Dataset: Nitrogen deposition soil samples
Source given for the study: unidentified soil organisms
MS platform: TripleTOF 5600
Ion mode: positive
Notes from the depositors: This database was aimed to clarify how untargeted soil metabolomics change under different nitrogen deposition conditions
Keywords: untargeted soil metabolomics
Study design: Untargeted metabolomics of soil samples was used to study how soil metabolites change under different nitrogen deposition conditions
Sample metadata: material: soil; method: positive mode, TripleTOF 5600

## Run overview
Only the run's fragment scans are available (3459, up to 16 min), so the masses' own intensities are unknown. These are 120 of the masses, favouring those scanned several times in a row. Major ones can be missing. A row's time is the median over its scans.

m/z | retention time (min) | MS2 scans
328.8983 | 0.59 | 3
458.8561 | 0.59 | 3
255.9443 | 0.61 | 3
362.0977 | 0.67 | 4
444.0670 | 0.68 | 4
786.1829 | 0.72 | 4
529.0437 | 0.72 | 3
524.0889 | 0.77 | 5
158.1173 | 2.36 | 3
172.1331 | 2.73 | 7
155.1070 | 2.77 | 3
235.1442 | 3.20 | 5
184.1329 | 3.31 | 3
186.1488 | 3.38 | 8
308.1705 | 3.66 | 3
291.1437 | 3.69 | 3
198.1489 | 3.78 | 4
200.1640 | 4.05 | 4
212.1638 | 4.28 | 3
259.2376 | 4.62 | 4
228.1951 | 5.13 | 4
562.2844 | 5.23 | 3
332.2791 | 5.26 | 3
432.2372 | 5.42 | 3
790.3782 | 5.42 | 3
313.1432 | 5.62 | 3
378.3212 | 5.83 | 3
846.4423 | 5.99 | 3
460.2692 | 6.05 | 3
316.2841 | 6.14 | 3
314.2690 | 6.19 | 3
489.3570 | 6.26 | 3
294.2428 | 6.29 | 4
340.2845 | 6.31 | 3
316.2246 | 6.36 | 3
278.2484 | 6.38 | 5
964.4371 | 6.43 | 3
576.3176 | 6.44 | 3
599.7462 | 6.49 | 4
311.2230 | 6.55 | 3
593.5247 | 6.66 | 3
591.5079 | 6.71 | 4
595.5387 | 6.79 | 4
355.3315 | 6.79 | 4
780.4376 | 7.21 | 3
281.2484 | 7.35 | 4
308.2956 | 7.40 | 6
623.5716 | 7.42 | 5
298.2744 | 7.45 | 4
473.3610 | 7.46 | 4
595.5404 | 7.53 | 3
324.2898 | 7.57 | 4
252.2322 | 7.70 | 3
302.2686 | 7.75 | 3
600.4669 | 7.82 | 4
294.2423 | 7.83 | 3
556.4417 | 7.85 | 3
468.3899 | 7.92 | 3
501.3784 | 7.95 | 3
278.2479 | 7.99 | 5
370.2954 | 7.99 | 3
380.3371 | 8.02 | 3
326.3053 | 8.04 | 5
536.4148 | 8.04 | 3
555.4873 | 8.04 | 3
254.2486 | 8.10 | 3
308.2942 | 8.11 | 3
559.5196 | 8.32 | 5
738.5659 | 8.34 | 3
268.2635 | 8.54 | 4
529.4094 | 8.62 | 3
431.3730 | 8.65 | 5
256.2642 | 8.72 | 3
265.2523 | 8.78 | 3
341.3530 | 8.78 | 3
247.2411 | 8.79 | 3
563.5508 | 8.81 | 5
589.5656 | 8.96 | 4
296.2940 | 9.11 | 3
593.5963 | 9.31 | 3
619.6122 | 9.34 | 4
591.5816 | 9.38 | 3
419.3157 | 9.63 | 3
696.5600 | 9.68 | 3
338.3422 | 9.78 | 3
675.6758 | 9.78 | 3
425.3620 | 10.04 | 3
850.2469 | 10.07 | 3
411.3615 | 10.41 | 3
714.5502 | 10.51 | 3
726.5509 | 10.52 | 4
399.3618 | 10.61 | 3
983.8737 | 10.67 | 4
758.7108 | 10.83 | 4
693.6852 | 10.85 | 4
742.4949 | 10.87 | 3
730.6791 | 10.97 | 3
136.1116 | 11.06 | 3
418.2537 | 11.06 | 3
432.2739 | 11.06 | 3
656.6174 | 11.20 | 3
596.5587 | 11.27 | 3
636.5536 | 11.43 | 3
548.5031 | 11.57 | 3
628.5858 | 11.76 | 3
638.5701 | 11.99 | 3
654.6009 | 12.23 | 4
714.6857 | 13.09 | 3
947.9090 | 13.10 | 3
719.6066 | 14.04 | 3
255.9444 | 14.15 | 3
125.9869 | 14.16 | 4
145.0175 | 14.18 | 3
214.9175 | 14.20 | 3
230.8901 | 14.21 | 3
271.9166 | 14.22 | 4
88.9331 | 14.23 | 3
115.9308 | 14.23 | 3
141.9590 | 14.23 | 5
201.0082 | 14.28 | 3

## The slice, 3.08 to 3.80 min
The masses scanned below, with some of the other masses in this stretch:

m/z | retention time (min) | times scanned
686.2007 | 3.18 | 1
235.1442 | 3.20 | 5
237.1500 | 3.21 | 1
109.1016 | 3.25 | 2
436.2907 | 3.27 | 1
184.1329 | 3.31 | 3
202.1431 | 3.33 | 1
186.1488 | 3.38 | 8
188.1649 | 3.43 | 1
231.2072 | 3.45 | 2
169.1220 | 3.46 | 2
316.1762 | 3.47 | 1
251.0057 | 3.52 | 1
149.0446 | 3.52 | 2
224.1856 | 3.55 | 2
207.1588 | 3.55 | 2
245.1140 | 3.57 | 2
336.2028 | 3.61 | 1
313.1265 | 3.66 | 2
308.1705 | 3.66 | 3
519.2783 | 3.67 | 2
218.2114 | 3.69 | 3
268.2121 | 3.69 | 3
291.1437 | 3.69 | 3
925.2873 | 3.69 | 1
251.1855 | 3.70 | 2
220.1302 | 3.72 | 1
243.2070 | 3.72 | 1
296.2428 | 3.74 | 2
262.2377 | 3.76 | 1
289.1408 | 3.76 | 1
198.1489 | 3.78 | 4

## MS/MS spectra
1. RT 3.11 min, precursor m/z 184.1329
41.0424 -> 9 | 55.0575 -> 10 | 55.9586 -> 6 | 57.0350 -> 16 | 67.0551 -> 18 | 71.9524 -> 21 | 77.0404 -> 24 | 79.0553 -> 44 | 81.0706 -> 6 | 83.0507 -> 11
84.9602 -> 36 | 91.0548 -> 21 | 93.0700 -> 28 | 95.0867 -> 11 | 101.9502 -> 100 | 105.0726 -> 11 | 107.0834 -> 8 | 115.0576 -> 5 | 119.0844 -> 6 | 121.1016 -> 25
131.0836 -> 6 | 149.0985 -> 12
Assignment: Ion formula C10H18NO2+; adduct and structure open. This scan alone may not settle the call. Some main peaks are unassigned, so the spectrum may be mixed.

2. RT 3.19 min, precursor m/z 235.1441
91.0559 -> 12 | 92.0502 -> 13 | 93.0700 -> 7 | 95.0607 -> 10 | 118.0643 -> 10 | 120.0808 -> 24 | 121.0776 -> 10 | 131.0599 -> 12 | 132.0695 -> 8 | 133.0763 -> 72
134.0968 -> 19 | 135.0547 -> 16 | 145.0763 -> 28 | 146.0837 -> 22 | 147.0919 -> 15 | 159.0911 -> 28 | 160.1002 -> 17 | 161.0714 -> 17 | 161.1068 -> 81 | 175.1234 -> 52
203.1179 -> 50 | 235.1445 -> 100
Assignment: [M+H]+ of C13H18N2O2; best candidate, uncertain: Fungerin, COC(=O)C=Cc1ncn(C)c1CC=C(C)C.
Peak assignments: 235.1445 precursor | 203.1179 C12H15N2O+ (loss of CH4O) | 175.1234 C11H15N2+ (loss of C2H4O2) | 161.1068 C10H13N2+ (loss of C3H6O2) | 161.0714 C9H9N2O+ (loss of C4H10O) | 160.1002 C10H12N2+• | 159.0911 C10H11N2+ (loss of C3H8O2) | 147.0919 C9H11N2+ (loss of C4H8O2) | 146.0837 C9H10N2+• | 145.0763 C9H9N2+ (loss of C4H10O2) | 135.0547 C7H7N2O+ | 134.0968 C9H12N+ | 133.0763 C8H9N2+ | 131.0599 C8H7N2+ | 121.0776 C7H9N2+ | 120.0808 C8H10N+ | 118.0643 C8H8N+ | 95.0607 C5H7N2+ | 93.0700 C7H9+ | 92.0502 C6H6N+
Candidates for C13H18N2O2 [M+H]+, with the chance of each: Fungerin, COC(=O)C=Cc1ncn(C)c1CC=C(C)C: 54% | COC(=O)C1CC(C)=C(C)CC1c1cnc[nH]1: 3% | not listed: 43%

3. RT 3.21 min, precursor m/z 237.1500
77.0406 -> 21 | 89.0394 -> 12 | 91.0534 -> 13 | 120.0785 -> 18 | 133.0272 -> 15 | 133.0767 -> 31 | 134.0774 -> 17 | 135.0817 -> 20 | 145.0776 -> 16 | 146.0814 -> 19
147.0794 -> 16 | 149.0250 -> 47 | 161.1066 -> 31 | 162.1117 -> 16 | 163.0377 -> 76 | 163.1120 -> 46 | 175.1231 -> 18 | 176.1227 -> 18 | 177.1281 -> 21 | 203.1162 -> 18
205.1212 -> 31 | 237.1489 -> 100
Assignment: Tentative composition C13H19N2O2+. The selected precursor is its M+2 isotope peak.

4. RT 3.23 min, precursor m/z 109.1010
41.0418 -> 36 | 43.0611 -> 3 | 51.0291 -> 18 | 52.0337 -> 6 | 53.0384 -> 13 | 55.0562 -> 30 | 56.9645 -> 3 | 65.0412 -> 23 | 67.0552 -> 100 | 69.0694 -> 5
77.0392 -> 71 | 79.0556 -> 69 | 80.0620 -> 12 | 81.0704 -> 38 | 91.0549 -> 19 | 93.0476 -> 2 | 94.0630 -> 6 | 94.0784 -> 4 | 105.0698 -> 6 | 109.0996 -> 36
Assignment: Tentative composition C8H13+. This spectrum alone may not be enough to confirm it.
Peak assignments: 81.0704 C6H9+ (loss of C2H4) | 79.0556 C6H7+ (loss of C2H6) | 69.0694 C5H9+ (loss of C3H4) | 67.0552 C5H7+ (loss of C3H6) | 53.0384 C4H5+ (loss of C4H8)

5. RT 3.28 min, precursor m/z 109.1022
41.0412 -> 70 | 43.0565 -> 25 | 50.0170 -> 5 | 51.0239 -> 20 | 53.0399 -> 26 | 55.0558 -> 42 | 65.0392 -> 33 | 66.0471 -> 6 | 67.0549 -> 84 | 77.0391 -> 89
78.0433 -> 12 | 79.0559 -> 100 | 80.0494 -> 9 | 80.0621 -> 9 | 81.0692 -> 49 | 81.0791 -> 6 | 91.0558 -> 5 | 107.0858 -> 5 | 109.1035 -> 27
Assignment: Neutral losses: C3H6 to 67.0549, C4H8 to 53.0399. Low-mass fragments fit 107.0858 C8H11+, 67.0549 C5H7+, 65.0392 C5H5+, 53.0399 C4H5+, 51.0239 C4H3+.

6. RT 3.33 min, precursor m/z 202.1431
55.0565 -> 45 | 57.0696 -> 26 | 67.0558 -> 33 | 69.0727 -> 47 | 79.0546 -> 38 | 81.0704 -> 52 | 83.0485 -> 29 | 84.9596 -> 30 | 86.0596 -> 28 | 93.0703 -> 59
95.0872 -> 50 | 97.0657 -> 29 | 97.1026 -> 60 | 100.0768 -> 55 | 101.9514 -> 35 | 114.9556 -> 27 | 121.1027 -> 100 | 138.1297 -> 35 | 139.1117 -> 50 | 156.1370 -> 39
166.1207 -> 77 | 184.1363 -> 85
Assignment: Ion C10H20NO3+, likely [M+H]+ of C10H19NO3; structure open.

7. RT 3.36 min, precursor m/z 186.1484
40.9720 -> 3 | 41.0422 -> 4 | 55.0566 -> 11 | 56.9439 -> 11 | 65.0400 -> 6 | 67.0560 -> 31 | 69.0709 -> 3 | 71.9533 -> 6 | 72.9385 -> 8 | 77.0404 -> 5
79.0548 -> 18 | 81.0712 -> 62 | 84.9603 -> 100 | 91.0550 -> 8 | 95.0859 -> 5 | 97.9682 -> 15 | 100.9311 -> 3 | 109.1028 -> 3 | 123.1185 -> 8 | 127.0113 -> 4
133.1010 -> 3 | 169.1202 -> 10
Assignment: Ion formula C10H20NO2+; adduct and structure open. This scan alone may not settle the call. Some main peaks are unassigned, so the spectrum may be mixed.

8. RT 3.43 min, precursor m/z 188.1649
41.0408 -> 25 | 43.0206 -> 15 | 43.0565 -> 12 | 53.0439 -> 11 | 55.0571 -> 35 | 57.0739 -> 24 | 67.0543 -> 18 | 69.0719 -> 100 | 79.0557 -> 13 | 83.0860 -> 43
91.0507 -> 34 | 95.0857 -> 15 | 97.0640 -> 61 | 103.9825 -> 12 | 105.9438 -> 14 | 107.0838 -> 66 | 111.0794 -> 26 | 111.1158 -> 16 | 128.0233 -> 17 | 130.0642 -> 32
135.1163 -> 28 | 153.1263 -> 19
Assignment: Ion formula C10H22NO2+; adduct and structure open. This scan alone may not settle the call. Some main peaks are unassigned, so the spectrum may be mixed.

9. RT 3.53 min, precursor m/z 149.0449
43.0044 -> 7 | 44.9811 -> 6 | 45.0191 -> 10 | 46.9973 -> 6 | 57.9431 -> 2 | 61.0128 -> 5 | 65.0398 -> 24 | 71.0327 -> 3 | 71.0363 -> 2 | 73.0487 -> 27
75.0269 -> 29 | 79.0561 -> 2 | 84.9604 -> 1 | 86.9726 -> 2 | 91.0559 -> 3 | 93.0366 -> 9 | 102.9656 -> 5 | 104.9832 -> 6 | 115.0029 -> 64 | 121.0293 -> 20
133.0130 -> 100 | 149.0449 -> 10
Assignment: Low-mass fragments fit 65.0398 C5H5+.

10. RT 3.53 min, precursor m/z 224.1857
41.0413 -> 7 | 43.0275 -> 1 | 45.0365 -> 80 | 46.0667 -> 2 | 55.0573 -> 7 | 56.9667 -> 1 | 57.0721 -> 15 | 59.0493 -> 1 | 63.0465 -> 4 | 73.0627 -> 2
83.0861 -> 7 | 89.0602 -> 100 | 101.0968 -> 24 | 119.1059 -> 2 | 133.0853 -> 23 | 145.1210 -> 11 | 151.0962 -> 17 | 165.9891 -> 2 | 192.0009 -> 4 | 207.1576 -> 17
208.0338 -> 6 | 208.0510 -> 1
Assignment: [M+NH4]+ of C10H22O4, probably Triethylene glycol monobutyl ether, CCCCOCCOCCOCCO.

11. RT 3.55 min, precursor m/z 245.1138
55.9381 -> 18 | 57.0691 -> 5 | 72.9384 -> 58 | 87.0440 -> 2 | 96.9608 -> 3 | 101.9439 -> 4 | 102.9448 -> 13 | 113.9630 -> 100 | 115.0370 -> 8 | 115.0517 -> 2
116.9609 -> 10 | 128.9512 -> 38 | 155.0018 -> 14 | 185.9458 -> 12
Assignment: Comes out with scan 10, and together they fit one molecule, C10H22O4, as [M+NH4]+ there and [M+K]+ here. From this scan alone: Likely inorganic or metal-containing ion.

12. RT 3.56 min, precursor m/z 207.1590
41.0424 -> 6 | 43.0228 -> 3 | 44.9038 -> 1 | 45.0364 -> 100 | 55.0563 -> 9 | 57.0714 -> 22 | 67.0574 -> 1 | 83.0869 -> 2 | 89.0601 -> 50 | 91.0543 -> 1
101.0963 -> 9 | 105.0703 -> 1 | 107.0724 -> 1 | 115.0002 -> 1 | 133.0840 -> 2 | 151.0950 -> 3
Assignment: Elutes with scan 10, and together they fit one molecule, C10H22O4, as [M+NH4]+ there and [M+H]+ here. Level 2: Triethylene glycol monobutyl ether | C10H22O4 | [M+H]+ | CCCCOCCOCCOCCO. Class: Organic oxygen compounds / Organooxygen compounds.
Peak assignments: 101.0963 C6H13O+ (piece *CCOCCCC) | 89.0601 C4H9O2+ (piece *CCOCCO)

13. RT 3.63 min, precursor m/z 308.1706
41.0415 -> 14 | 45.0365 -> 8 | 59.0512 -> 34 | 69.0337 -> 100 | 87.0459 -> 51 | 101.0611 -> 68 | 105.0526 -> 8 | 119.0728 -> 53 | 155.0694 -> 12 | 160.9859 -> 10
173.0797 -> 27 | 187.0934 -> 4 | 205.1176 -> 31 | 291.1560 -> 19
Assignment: Tentative composition C13H26NO7+. This ion alone may not settle the call.
Peak assignments: 155.0694 C8H11O3+ | 101.0611 C5H9O2+ | 69.0337 C4H5O+

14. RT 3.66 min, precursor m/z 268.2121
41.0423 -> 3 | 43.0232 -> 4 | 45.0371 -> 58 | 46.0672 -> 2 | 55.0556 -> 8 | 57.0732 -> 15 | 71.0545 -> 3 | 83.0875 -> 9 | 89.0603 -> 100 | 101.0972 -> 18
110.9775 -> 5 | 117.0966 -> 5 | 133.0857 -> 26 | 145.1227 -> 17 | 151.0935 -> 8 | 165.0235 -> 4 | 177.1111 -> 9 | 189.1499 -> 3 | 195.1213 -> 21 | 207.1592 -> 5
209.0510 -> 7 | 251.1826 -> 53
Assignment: Ion formula C12H30NO5+; adduct and structure open. This ion alone may not settle the call.
Peak assignments: 207.1592 C10H23O4+ (loss of C2H7NO) | 145.1227 C8H17O2+ | 133.0857 C6H13O3+ | 101.0972 C6H13O+ | 89.0603 C4H9O2+ | 55.0556 C4H7+

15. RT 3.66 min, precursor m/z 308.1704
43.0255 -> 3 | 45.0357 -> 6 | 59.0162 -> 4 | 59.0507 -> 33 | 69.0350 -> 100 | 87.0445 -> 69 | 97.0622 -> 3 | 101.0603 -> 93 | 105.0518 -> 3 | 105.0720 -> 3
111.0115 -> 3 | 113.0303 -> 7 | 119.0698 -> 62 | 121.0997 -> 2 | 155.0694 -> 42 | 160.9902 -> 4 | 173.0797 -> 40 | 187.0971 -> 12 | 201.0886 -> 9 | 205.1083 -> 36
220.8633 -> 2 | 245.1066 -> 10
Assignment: Ion C13H26NO7+, likely [M+NH4]+ of C13H22O7; structure open. Class: Carboxylic acids and derivatives.
Peak assignments: 205.1083 C9H17O5+ | 187.0971 C9H15O4+ | 119.0698 C5H11O3+ | 101.0603 C5H9O2+ | 87.0445 C4H7O2+ | 69.0350 C4H5O+
Candidates for C13H22O7 [M+NH4]+, with the chance of each: COC(=O)CC(C)OC(=O)CC(C)OC(=O)CC(C)O: 46% | not listed: 54%

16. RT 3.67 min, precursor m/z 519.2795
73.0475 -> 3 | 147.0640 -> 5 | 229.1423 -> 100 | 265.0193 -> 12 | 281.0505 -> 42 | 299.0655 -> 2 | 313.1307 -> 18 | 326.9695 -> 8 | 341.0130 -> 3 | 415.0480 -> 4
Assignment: Tentative composition C23H44NaO11+. This ion alone may not settle the call.

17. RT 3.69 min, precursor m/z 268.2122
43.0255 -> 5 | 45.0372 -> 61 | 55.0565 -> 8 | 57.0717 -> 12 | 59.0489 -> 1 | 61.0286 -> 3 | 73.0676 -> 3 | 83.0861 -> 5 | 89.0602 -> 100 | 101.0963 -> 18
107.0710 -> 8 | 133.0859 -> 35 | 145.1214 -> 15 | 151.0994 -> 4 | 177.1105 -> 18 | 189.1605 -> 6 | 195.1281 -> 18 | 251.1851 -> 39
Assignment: [M+NH4]+ of C12H26O5, probably Tetraethyleneglycol monobutyl ether, CCCCOCCOCCOCCOCCO. Class: Organooxygen compounds.
Peak assignments: 251.1851 C12H27O5+ (loss of NH3) | 133.0859 C6H13O3+ (piece *CCOCCOCCO) | 107.0710 C4H11O3+ (piece *OCCOCCO) | 101.0963 C6H13O+ (piece *CCOCCCC) | 89.0602 C4H9O2+ (piece *CCOCCO) | 83.0861 C6H11+
Candidates for C12H26O5 [M+NH4]+, with the chance of each: Tetraethyleneglycol monobutyl ether, CCCCOCCOCCOCCOCCO: 88% | not listed: 12%

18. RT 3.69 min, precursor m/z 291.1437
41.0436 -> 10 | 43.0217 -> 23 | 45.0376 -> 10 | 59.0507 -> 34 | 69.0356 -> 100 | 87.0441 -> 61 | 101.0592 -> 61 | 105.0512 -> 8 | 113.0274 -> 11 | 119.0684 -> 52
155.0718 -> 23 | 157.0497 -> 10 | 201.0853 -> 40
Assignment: Elutes with scan 15, and together they fit one molecule, C13H22O7, as [M+NH4]+ there and [M+H]+ here. So this ion is probably C13H23O7+.

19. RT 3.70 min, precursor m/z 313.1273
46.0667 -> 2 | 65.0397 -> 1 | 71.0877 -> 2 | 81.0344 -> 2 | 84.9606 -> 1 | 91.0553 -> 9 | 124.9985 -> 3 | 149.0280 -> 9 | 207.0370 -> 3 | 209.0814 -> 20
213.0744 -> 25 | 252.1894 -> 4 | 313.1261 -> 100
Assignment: Elutes with scan 15, and the two masses fit one molecule, C13H22O7, as [M+NH4]+ there and [M+Na]+ here. So this ion is probably C13H22NaO7+.
Peak assignments: 313.1261 precursor | 213.0744 C8H14NaO5+ | 209.0814 C11H13O4+ | 91.0553 C7H7+ | 81.0344 C5H5O+ | 65.0397 C5H5+
Candidates for C13H22O7 [M+Na]+, with the chance of each: COC(=O)CC(C)OC(=O)CC(C)OC(=O)CC(C)O: 13% | not listed: 87%

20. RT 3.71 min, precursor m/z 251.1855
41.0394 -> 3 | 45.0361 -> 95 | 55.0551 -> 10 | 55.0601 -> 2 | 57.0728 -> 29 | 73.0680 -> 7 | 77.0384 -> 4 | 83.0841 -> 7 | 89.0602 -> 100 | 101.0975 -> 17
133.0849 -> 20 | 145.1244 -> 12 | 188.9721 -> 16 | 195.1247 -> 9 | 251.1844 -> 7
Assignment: Elutes with scan 17, and the two masses fit one molecule, C12H26O5, as [M+NH4]+ there and [M+H]+ here. The ion is then C12H27O5+.

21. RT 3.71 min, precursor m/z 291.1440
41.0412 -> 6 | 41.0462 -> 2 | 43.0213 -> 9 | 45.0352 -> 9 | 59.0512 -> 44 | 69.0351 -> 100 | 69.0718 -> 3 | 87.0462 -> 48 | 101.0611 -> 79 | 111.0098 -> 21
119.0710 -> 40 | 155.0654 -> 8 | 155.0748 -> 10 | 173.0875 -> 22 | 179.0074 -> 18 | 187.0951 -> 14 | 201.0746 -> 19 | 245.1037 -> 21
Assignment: Appears at about the same time as scan 15, and together they fit one molecule, C13H22O7, as [M+NH4]+ there and [M+H]+ here. That would make the ion C13H23O7+.

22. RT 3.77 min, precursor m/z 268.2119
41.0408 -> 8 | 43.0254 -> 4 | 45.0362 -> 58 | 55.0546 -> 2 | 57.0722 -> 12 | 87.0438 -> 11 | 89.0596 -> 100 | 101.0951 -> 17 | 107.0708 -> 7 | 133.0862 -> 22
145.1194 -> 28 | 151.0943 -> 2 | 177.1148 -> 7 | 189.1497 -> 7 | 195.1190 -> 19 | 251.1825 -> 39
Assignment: Ion formula C12H30NO5+; adduct and structure open. This ion alone may not settle the call.

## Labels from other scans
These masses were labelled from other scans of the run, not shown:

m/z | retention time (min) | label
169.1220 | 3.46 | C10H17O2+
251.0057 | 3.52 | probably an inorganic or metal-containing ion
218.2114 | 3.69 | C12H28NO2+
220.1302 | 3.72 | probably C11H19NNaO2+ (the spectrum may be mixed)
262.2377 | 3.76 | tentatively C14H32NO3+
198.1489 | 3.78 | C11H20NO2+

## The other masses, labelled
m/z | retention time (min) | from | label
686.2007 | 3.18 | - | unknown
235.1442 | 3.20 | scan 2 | tentatively Fungerin, C13H18N2O2 [M+H]+
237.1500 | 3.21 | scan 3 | perhaps an isotope peak of C13H19N2O2+
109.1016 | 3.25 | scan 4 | tentatively C8H13+
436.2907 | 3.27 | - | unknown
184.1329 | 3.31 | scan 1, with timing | probably [M+H-H2O]+ of the molecule that gives 202.1431 (C10H19NO3)
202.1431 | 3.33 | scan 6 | probably C10H19NO3 [M+H]+
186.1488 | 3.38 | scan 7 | probably C10H20NO2+ (the spectrum may be mixed)
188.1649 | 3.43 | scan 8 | probably C10H22NO2+ (the spectrum may be mixed)
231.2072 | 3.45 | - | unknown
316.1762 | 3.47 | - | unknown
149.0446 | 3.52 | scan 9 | unknown
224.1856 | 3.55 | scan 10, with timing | probably [M+NH4]+ of the molecule that gives 207.1588 (putatively Triethylene glycol monobutyl ether), usually a lab contaminant
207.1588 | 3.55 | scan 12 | putatively Triethylene glycol monobutyl ether, C10H22O4 [M+H]+, usually a lab contaminant
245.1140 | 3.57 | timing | probably [M+K]+ of the molecule that gives 207.1588 (putatively Triethylene glycol monobutyl ether), usually a lab contaminant
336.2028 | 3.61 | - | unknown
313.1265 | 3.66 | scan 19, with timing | probably [M+Na]+ of the molecule that gives 308.1705 (C13H22O7)
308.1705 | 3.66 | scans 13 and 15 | probably C13H22O7 [M+NH4]+
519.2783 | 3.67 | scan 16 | tentatively C23H44NaO11+
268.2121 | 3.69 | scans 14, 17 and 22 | likely Tetraethyleneglycol monobutyl ether, C12H26O5 [M+NH4]+, usually a lab contaminant
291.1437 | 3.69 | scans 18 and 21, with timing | probably [M+H]+ of the molecule that gives 308.1705 (C13H22O7)
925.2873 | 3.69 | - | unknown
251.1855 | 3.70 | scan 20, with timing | probably [M+H]+ of the molecule that gives 268.2121 (likely Tetraethyleneglycol monobutyl ether), usually a lab contaminant
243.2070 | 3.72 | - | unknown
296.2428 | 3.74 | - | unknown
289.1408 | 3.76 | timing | probably [M+K]+ of the molecule that gives 268.2121 (likely Tetraethyleneglycol monobutyl ether), usually a lab contaminant

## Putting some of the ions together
- At 3.33 min, 2 masses probably come from one molecule, C10H19NO3: 202.1431 [M+H]+ and 184.1329 [M+H-H2O]+.
- At 3.55 min, 3 masses probably come from one molecule, putatively Triethylene glycol monobutyl ether (C10H22O4), usually a lab contaminant: 207.1588 [M+H]+, 224.1856 [M+NH4]+ and 245.1140 [M+K]+.
- At 3.66 min, 3 masses probably come from one molecule, C13H22O7: 308.1705 [M+NH4]+, 291.1437 [M+H]+ and 313.1265 [M+Na]+.
- At 3.69 min, 3 masses probably come from one molecule, likely Tetraethyleneglycol monobutyl ether (C12H26O5), usually a lab contaminant: 268.2121 [M+NH4]+, 251.1855 [M+H]+ and 289.1408 [M+K]+.